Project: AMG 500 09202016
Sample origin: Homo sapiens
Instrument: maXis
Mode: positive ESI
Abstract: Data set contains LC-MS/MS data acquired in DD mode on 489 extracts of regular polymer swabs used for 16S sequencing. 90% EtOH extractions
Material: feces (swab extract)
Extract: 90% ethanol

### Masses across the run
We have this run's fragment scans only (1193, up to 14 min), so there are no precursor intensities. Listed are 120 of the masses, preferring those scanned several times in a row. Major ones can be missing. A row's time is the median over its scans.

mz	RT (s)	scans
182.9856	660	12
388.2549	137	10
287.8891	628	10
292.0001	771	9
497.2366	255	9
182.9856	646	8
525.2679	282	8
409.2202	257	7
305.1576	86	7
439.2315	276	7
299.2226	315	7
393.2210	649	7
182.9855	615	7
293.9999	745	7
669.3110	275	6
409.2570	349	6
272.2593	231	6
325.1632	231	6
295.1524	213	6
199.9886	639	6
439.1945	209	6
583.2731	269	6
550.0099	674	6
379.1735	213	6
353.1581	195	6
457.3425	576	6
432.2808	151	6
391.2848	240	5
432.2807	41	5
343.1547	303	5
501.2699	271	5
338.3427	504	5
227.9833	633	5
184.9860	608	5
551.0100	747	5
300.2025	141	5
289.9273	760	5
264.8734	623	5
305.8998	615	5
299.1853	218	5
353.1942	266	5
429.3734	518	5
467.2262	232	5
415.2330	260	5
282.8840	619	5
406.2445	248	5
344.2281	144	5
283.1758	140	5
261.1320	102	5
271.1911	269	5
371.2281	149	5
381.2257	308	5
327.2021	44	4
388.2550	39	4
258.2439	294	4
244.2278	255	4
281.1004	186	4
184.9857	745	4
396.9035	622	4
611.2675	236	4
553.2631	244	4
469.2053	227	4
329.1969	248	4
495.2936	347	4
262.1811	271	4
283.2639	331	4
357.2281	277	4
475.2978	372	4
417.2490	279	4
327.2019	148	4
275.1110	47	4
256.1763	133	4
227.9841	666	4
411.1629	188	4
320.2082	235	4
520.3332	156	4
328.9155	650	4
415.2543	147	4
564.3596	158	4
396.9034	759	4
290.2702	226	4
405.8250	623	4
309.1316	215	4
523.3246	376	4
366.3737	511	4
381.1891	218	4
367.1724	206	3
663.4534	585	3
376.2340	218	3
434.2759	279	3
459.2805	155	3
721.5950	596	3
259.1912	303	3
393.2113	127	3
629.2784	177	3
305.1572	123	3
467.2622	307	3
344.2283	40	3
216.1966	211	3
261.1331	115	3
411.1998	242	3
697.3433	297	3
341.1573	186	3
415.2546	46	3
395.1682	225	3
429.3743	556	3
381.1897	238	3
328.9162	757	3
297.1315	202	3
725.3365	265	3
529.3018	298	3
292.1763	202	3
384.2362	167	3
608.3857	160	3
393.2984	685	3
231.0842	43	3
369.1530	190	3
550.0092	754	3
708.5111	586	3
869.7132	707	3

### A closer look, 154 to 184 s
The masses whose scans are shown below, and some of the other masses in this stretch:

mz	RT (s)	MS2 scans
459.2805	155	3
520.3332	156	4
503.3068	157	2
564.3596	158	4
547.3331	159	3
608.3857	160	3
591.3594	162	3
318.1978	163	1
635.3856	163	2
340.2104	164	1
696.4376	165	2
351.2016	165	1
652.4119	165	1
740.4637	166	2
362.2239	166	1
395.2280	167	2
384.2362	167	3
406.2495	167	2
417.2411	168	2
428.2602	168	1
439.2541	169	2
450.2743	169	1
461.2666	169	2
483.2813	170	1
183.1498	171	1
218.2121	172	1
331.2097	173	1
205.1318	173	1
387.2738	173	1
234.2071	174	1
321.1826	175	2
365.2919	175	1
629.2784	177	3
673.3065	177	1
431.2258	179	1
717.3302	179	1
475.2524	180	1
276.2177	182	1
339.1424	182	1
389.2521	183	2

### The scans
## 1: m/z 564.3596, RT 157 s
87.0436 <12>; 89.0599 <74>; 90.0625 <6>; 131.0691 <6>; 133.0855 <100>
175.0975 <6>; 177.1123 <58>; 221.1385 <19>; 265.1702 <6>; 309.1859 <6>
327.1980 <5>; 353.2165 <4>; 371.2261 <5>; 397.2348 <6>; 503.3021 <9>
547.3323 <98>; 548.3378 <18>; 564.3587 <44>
Tentative: dodecaethylene glycol (C24H50O13, [M+NH4]+), OCCOCCOCCOCCOCCOCCOCCOCCOCCOCCOCCOCCO, or a close isomer. Class: Organooxygen compounds.
Annotated peaks:
87.0436 C4H7O2+
89.0599 C4H9O2+
133.0855 C6H13O3+
175.0975 C8H15O4+
177.1123 C8H17O4+
221.1385 C10H21O5+
547.3323 C24H51O13+
564.3587 precursor

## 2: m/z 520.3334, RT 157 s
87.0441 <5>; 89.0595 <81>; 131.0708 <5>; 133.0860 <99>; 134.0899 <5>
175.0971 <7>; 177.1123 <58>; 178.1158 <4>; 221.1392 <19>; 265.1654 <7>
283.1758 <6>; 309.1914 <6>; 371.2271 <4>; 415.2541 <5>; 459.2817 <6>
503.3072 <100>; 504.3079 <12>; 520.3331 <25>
Tentative: undecaethylene glycol (C22H46O12, [M+NH4]+), O(CCO)CCOCCOCCOCCOCCOCCOCCOCCOCCOCCO, or a close isomer. Compound class: Organic oxygen compounds > Organooxygen compounds.
Annotated peaks:
87.0441 C4H7O2+
89.0595 C4H9O2+
131.0708 C6H11O3+
133.0860 C6H13O3+
175.0971 C8H15O4+
177.1123 C8H17O4+
221.1392 C10H21O5+
503.3072 C22H47O12+
520.3331 precursor

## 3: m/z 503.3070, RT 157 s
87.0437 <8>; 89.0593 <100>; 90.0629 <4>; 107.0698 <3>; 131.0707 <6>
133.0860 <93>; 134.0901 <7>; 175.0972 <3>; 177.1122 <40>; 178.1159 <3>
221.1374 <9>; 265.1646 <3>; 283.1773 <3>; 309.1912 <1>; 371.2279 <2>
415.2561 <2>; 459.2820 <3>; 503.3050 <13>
Appears at about the same time as scan 2, and together they fit one molecule, C22H46O12, as [M+NH4]+ there and [M+H]+ here. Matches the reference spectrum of undecaethylene glycol. Formula C22H46O12, ion [M+H]+, structure C(COCCOCCOCCOCCO)OCCOCCOCCOCCOCCOCCO. (Organic oxygen compounds > Organooxygen compounds).
Annotated peaks:
87.0437 C4H7O2+
89.0593 C4H9O2+ from *CCOCCO
107.0698 C4H11O3+ from *OCCOCCO
131.0707 C6H11O3+
133.0860 C6H13O3+ from *CCOCCOCCO
175.0972 C8H15O4+
177.1122 C8H17O4+ from *CCOCCOCCOCCO
221.1374 C10H21O5+ from *CCOCCOCCOCCOCCO
265.1646 C12H25O6+ from *CCOCCOCCOCCOCCOCCO
283.1773 C12H27O7+ from *OCCOCCOCCOCCOCCOCCO
459.2820 C20H43O11+
503.3050 precursor

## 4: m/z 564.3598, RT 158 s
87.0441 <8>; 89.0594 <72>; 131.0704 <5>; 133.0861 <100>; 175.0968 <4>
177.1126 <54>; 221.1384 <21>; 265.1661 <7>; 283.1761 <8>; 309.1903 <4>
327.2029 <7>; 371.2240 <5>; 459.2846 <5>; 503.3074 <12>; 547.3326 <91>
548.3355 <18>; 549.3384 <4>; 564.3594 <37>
Formula C24H50O13, ion [M+NH4]+. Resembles dodecaethylene glycol (OCCOCCOCCOCCOCCOCCOCCOCCOCCOCCOCCOCCO) but not peak for peak; possibly an isomer. Compound class: Organic oxygen compounds > Organooxygen compounds.
Annotated peaks:
87.0441 C4H7O2+
89.0594 C4H9O2+
131.0704 C6H11O3+
133.0861 C6H13O3+
175.0968 C8H15O4+
177.1126 C8H17O4+
221.1384 C10H21O5+
265.1661 C12H25O6+
309.1903 C14H29O7+
503.3074 C22H47O12+
547.3326 C24H51O13+
564.3594 precursor

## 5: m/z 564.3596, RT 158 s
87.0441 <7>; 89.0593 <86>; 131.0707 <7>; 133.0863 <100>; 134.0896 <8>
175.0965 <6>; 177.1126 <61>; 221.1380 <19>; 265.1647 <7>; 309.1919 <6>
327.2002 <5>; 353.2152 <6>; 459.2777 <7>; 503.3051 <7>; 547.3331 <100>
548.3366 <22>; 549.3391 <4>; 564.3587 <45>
[M+NH4]+ of C24H50O13. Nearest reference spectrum dodecaethylene glycol, OCCOCCOCCOCCOCCOCCOCCOCCOCCOCCOCCOCCO; the fit is partial, so an isomer is as likely. Compound class: Organic oxygen compounds > Organooxygen compounds.
Annotated peaks:
87.0441 C4H7O2+
89.0593 C4H9O2+
131.0707 C6H11O3+
133.0863 C6H13O3+
175.0965 C8H15O4+
177.1126 C8H17O4+
221.1380 C10H21O5+
265.1647 C12H25O6+
309.1919 C14H29O7+
503.3051 C22H47O12+
547.3331 C24H51O13+
564.3587 precursor

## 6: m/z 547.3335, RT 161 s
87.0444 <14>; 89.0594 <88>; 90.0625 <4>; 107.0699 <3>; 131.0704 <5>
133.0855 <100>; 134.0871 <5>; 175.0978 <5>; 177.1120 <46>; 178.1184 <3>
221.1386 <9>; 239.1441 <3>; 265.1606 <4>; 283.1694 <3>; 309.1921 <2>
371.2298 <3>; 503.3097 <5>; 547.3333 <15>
Elutes with scan 1, and the two masses fit one molecule, C24H50O13, as [M+NH4]+ there and [M+H]+ here. That would make the ion C24H51O13+.
Annotated peaks:
87.0444 C4H7O2+
89.0594 C4H9O2+
131.0704 C6H11O3+
133.0855 C6H13O3+
175.0978 C8H15O4+
177.1120 C8H17O4+
221.1386 C10H21O5+
265.1606 C19H21O+
503.3097 C22H47O12+
547.3333 precursor

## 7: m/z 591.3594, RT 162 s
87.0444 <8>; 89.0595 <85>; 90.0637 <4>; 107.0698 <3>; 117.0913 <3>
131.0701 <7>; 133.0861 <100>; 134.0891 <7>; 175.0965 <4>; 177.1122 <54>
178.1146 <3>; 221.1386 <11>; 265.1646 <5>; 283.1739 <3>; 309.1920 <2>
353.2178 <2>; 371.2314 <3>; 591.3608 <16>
Level 2: HO-PEG13-OH | C26H54O14 | [M+H]+ | OCCOCCOCCOCCOCCOCCOCCOCCOCCOCCOCCOCCOCCO.
Annotated peaks:
87.0444 C4H7O2+
89.0595 C4H9O2+ from *CCOCCO
117.0913 C6H13O2+
131.0701 C6H11O3+
133.0861 C6H13O3+ from *CCOCCOCCO
175.0965 C8H15O4+
177.1122 C8H17O4+ from *CCOCCOCCOCCO
221.1386 C10H21O5+ from *CCOCCOCCOCCOCCO
265.1646 C12H25O6+ from *CCOCCOCCOCCOCCOCCO
591.3608 precursor

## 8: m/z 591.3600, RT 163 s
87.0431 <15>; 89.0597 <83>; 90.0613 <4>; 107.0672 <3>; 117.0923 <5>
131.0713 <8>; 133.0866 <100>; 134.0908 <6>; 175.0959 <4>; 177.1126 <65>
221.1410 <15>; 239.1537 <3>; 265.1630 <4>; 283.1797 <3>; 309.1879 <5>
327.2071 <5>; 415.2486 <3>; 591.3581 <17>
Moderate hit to HO-PEG13-OH, OCCOCCOCCOCCOCCOCCOCCOCCOCCOCCOCCOCCOCCO; C26H54O14 as [M+H]+. The formula is firmer than the structure.
Annotated peaks:
87.0431 C4H7O2+
89.0597 C4H9O2+
131.0713 C6H11O3+
133.0866 C6H13O3+
175.0959 C8H15O4+
177.1126 C8H17O4+
591.3581 precursor

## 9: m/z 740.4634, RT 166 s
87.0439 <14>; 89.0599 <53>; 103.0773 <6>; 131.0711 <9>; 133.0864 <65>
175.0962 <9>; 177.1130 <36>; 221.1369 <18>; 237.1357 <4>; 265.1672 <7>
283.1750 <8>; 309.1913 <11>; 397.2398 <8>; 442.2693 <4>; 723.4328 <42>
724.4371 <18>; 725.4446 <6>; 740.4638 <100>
Ion formula C32H70NO17+; adduct and structure open. (p = 0.99). Likely class: Organooxygen compounds.
Annotated peaks:
87.0439 C4H7O2+
89.0599 C4H9O2+
131.0711 C6H11O3+
133.0864 C6H13O3+
175.0962 C8H15O4+
177.1130 C8H17O4+
265.1672 C15H23NO3+•
283.1750 C12H27O7+
309.1913 C14H29O7+
397.2398 C25H33O4+
740.4638 precursor

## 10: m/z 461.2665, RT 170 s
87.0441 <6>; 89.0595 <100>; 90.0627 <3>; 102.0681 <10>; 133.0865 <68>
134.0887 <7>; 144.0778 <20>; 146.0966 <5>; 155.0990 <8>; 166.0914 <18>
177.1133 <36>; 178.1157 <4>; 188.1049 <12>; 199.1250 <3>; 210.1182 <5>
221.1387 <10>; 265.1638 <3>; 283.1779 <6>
Fragments with one fitting formula: 133.0865 C6H13O3+, 89.0595 C4H9O2+, 87.0441 C4H7O2+. Possible markers: 133.0865 (polyethylene glycol unit), 89.0595 (polyethylene glycol unit).

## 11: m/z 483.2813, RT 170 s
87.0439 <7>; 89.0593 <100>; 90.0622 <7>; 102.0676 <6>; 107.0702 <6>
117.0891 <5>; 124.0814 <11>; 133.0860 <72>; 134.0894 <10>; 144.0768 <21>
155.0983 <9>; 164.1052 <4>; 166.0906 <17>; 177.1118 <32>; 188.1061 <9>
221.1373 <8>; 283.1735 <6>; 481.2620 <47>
Fragments with one fitting formula: 107.0702 C4H11O3+, 89.0593 C4H9O2+, 87.0439 C4H7O2+. Possible markers: 89.0593 (polyethylene glycol unit).

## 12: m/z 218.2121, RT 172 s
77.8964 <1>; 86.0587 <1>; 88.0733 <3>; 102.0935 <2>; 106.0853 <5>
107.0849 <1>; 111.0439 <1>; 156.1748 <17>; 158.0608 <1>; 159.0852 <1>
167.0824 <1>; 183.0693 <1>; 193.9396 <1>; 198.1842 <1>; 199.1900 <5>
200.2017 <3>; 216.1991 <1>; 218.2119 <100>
Likely formula C12H27NO2 ([M+H]+, ion C12H28NO2+). (p = 0.90). Likely class: Organonitrogen compounds.
Annotated peaks:
107.0849 C8H11+
156.1748 C10H22N+
200.2017 C12H26NO+
218.2119 precursor

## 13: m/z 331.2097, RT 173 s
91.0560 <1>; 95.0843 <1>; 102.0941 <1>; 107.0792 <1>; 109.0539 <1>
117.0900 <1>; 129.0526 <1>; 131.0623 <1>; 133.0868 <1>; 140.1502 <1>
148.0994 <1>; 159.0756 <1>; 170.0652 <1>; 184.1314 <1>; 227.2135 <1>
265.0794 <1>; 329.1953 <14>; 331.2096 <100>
Ion formula C15H32NaO6+; adduct and structure open. This ion alone may not settle the call.

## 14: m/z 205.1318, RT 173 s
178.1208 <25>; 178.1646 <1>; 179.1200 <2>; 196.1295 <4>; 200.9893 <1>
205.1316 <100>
Best ion formula, uncertain: C10H18N2NaO+. A better scan would help confirm this. (p = 0.85).
Annotated peaks:
178.1208 C9H17NNaO+
205.1316 precursor

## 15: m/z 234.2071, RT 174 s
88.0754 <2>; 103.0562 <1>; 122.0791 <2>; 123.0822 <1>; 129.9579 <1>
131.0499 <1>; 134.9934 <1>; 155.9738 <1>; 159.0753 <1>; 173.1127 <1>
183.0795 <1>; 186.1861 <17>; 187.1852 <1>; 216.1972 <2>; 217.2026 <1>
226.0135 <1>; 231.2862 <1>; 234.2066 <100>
Likely formula C12H27NO3 ([M+H]+, ion C12H28NO3+). A better scan would help confirm this. (p = 0.73).
Annotated peaks:
88.0754 C4H10NO+
186.1861 C11H24NO+
216.1972 C12H26NO2+
234.2066 precursor

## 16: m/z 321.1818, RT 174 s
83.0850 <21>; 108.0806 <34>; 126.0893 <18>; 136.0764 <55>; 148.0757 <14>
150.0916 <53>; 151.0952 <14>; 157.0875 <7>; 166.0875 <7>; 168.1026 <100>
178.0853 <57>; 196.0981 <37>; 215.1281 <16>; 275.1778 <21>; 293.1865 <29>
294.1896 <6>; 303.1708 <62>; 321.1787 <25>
Likely formula C17H24N2O4 ([M+H]+, ion C17H25N2O4+). (p = 0.89).
Annotated peaks:
83.0850 C6H11+
108.0806 C7H10N+
136.0764 C8H10NO+
148.0757 C9H10NO+
150.0916 C9H12NO+
166.0875 C9H12NO2+
168.1026 C9H14NO2+
178.0853 C10H12NO2+
196.0981 C10H14NO3+
215.1281 C11H19O4+
293.1865 C16H25N2O3+
303.1708 C17H23N2O3+
321.1787 precursor

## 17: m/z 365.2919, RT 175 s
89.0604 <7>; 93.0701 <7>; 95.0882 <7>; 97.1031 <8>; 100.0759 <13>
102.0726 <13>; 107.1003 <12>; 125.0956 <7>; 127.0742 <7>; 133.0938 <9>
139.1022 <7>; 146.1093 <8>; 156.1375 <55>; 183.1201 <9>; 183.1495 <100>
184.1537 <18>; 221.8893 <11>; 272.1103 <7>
Ion formula C20H37N4O2+; adduct and structure open. A better scan would help confirm this. (p = 0.92).
Annotated peaks:
93.0701 C7H9+
100.0759 C5H10NO+
125.0956 C8H13O+
156.1375 C9H18NO+
183.1495 C10H19N2O+

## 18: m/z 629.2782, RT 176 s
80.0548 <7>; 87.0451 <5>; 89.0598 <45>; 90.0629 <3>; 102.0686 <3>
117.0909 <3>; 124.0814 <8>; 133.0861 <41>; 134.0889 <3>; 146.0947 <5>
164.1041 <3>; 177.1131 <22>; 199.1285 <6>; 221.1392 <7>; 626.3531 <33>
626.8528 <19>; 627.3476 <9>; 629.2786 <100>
Fragments with one fitting formula: 89.0598 C4H9O2+, 87.0451 C4H7O2+. Possible markers: 89.0598 (polyethylene glycol unit).

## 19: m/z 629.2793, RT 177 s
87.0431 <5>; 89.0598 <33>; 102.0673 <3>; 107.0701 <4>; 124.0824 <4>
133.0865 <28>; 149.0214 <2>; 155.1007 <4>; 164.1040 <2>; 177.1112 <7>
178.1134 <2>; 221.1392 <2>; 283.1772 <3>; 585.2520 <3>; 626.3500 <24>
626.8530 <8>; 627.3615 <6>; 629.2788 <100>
Fragments with one fitting formula: 133.0865 C6H13O3+, 107.0701 C4H11O3+, 89.0598 C4H9O2+, 87.0431 C4H7O2+. Possible markers: 133.0865 (polyethylene glycol unit), 89.0598 (polyethylene glycol unit).

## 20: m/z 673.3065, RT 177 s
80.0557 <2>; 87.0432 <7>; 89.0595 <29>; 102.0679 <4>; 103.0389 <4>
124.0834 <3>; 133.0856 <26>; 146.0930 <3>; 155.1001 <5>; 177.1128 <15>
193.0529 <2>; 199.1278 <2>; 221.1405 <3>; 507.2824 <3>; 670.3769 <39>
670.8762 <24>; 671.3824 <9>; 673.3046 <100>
Likely formula C30H50O15 ([M+Na]+, ion C30H50NaO15+). (p = 0.73).
Annotated peaks:
87.0432 C4H7O2+
89.0595 C4H9O2+
103.0389 C4H7O3+
133.0856 C6H13O3+
177.1128 C8H17O4+
507.2824 C24H43O11+
673.3046 precursor

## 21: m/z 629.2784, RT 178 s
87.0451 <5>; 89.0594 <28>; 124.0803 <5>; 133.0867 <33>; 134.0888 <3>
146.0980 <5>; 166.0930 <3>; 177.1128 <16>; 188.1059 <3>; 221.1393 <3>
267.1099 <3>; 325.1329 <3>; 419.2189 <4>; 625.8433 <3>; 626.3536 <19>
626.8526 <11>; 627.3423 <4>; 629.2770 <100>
Fragments with one fitting formula: 133.0867 C6H13O3+, 89.0594 C4H9O2+, 87.0451 C4H7O2+. Possible markers: 133.0867 (polyethylene glycol unit), 89.0594 (polyethylene glycol unit).

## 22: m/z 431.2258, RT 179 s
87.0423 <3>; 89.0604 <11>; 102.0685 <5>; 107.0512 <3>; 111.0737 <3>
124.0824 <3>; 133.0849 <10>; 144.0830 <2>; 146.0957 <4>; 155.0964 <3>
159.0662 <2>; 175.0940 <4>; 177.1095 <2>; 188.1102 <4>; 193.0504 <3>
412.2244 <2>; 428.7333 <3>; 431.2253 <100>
Best ion formula, uncertain: C19H36NaO9+. This ion alone may not settle the call.

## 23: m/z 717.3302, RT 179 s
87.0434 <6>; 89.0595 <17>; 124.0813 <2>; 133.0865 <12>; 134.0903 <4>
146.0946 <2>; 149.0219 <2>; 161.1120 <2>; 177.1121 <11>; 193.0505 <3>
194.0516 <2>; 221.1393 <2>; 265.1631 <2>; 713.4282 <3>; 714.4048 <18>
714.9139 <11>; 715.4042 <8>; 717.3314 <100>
Fragments with one fitting formula: 133.0865 C6H13O3+, 89.0595 C4H9O2+, 87.0434 C4H7O2+. Possible markers: 133.0865 (polyethylene glycol unit), 89.0595 (polyethylene glycol unit).

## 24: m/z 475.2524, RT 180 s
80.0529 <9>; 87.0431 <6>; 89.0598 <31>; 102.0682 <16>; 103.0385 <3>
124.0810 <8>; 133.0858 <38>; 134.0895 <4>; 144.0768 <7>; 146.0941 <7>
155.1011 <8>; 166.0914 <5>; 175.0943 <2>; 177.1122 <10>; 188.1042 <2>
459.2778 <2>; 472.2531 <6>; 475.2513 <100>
Likely formula C21H40O10 ([M+Na]+, ion C21H40NaO10+). This ion alone may not settle the call. (p = 0.71).
Annotated peaks:
87.0431 C4H7O2+
89.0598 C4H9O2+
103.0385 C4H7O3+
133.0858 C6H13O3+
177.1122 C8H17O4+
475.2513 precursor

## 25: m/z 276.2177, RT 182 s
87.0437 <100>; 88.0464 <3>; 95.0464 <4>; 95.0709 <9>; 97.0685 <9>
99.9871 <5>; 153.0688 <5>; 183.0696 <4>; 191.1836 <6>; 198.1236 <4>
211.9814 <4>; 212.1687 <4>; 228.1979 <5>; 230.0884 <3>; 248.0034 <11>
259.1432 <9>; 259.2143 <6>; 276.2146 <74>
Ranked ion formulas (unconfirmed): C14H30NO4+, score 0.08. Fragments with one fitting formula: 87.0437 C4H7O2+.

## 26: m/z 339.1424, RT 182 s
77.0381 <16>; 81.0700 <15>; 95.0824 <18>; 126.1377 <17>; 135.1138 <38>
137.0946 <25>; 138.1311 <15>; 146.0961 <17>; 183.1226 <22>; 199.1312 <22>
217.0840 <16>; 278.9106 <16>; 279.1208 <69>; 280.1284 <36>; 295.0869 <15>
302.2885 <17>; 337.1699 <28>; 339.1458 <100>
Mass differences fit C2H4O2 to 279.1208. Fragments with one fitting formula: 146.0961 C10H12N+, 81.0700 C6H9+, 77.0381 C6H5+.

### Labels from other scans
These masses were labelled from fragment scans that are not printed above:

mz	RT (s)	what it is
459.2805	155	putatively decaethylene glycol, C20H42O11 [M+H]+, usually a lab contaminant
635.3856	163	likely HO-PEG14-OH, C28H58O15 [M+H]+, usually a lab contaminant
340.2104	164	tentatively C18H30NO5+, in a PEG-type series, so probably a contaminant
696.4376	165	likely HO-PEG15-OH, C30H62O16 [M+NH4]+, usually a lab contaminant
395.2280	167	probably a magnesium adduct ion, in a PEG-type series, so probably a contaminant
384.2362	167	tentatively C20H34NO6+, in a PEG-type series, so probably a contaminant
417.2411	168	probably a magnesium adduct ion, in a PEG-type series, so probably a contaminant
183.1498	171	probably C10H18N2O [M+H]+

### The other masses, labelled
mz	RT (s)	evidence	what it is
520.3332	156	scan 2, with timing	probably [M+NH4]+ of the molecule that gives 503.3068 (putatively undecaethylene glycol), usually a lab contaminant
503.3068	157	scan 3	putatively undecaethylene glycol, C22H46O12 [M+H]+, usually a lab contaminant
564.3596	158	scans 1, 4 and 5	tentatively dodecaethylene glycol or an isomer, C24H50O13 [M+NH4]+, usually a lab contaminant
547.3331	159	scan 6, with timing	probably [M+H]+ of the molecule that gives 564.3596 (tentatively dodecaethylene glycol or an isomer), usually a lab contaminant
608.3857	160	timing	probably [M+NH4]+ of the molecule that gives 591.3594 (putatively HO-PEG13-OH), usually a lab contaminant
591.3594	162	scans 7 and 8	putatively HO-PEG13-OH, C26H54O14 [M+H]+, usually a lab contaminant
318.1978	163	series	probably an ethoxylated polymer, in a series with steps of C2H4O
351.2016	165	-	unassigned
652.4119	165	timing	probably [M+NH4]+ of the molecule that gives 635.3856 (likely HO-PEG14-OH), usually a lab contaminant
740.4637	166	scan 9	C32H70NO17+, in a PEG-type series, so probably a contaminant
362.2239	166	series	probably an ethoxylated polymer, in a series with steps of C2H4O
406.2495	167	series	probably an ethoxylated polymer, in a series with steps of C2H4O
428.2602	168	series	probably an ethoxylated polymer, in a series with steps of C2H4O
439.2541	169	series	probably an ethoxylated polymer, in a series with steps of C2H4O
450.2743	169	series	probably an ethoxylated polymer, in a series with steps of C2H4O
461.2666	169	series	probably an ethoxylated polymer, in a series with steps of C2H4O
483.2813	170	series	probably an ethoxylated polymer, in a series with steps of C2H4O
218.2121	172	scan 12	probably C12H27NO2 [M+H]+
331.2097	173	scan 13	probably C15H32NaO6+
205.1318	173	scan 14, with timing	probably [M+Na]+ of the molecule that gives 183.1498 (C10H18N2O)
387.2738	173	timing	probably [2M+Na]+ of the molecule that gives 183.1498 (C10H18N2O)
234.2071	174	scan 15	probably C12H27NO3 [M+H]+
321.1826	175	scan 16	probably C17H24N2O4 [M+H]+
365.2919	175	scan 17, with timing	probably [2M+H]+ of the molecule that gives 183.1498 (C10H18N2O)
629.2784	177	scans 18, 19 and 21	unassigned
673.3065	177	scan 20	probably C30H50O15 [M+Na]+
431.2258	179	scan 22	tentatively C19H36NaO9+
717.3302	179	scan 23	unassigned
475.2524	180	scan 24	probably C21H40O10 [M+Na]+
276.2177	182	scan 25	unassigned
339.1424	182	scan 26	unassigned
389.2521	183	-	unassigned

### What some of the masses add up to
- At 157 s, 2 masses probably come from one molecule, putatively undecaethylene glycol (C22H46O12), usually a lab contaminant: 503.3068 [M+H]+ and 520.3332 [M+NH4]+.
- At 158 s, 2 masses probably come from one molecule, tentatively dodecaethylene glycol or an isomer (C24H50O13), usually a lab contaminant: 564.3596 [M+NH4]+ and 547.3331 [M+H]+.
- At 162 s, 2 masses probably come from one molecule, putatively HO-PEG13-OH (C26H54O14), usually a lab contaminant: 591.3594 [M+H]+ and 608.3857 [M+NH4]+.
- At 163 s, 2 masses probably come from one molecule, likely HO-PEG14-OH (C28H58O15), usually a lab contaminant: 635.3856 [M+H]+ and 652.4119 [M+NH4]+.
- At 171 s, 4 masses probably come from one molecule, C10H18N2O: 183.1498 [M+H]+, 205.1318 [M+Na]+, 365.2919 [2M+H]+ and 387.2738 [2M+Na]+.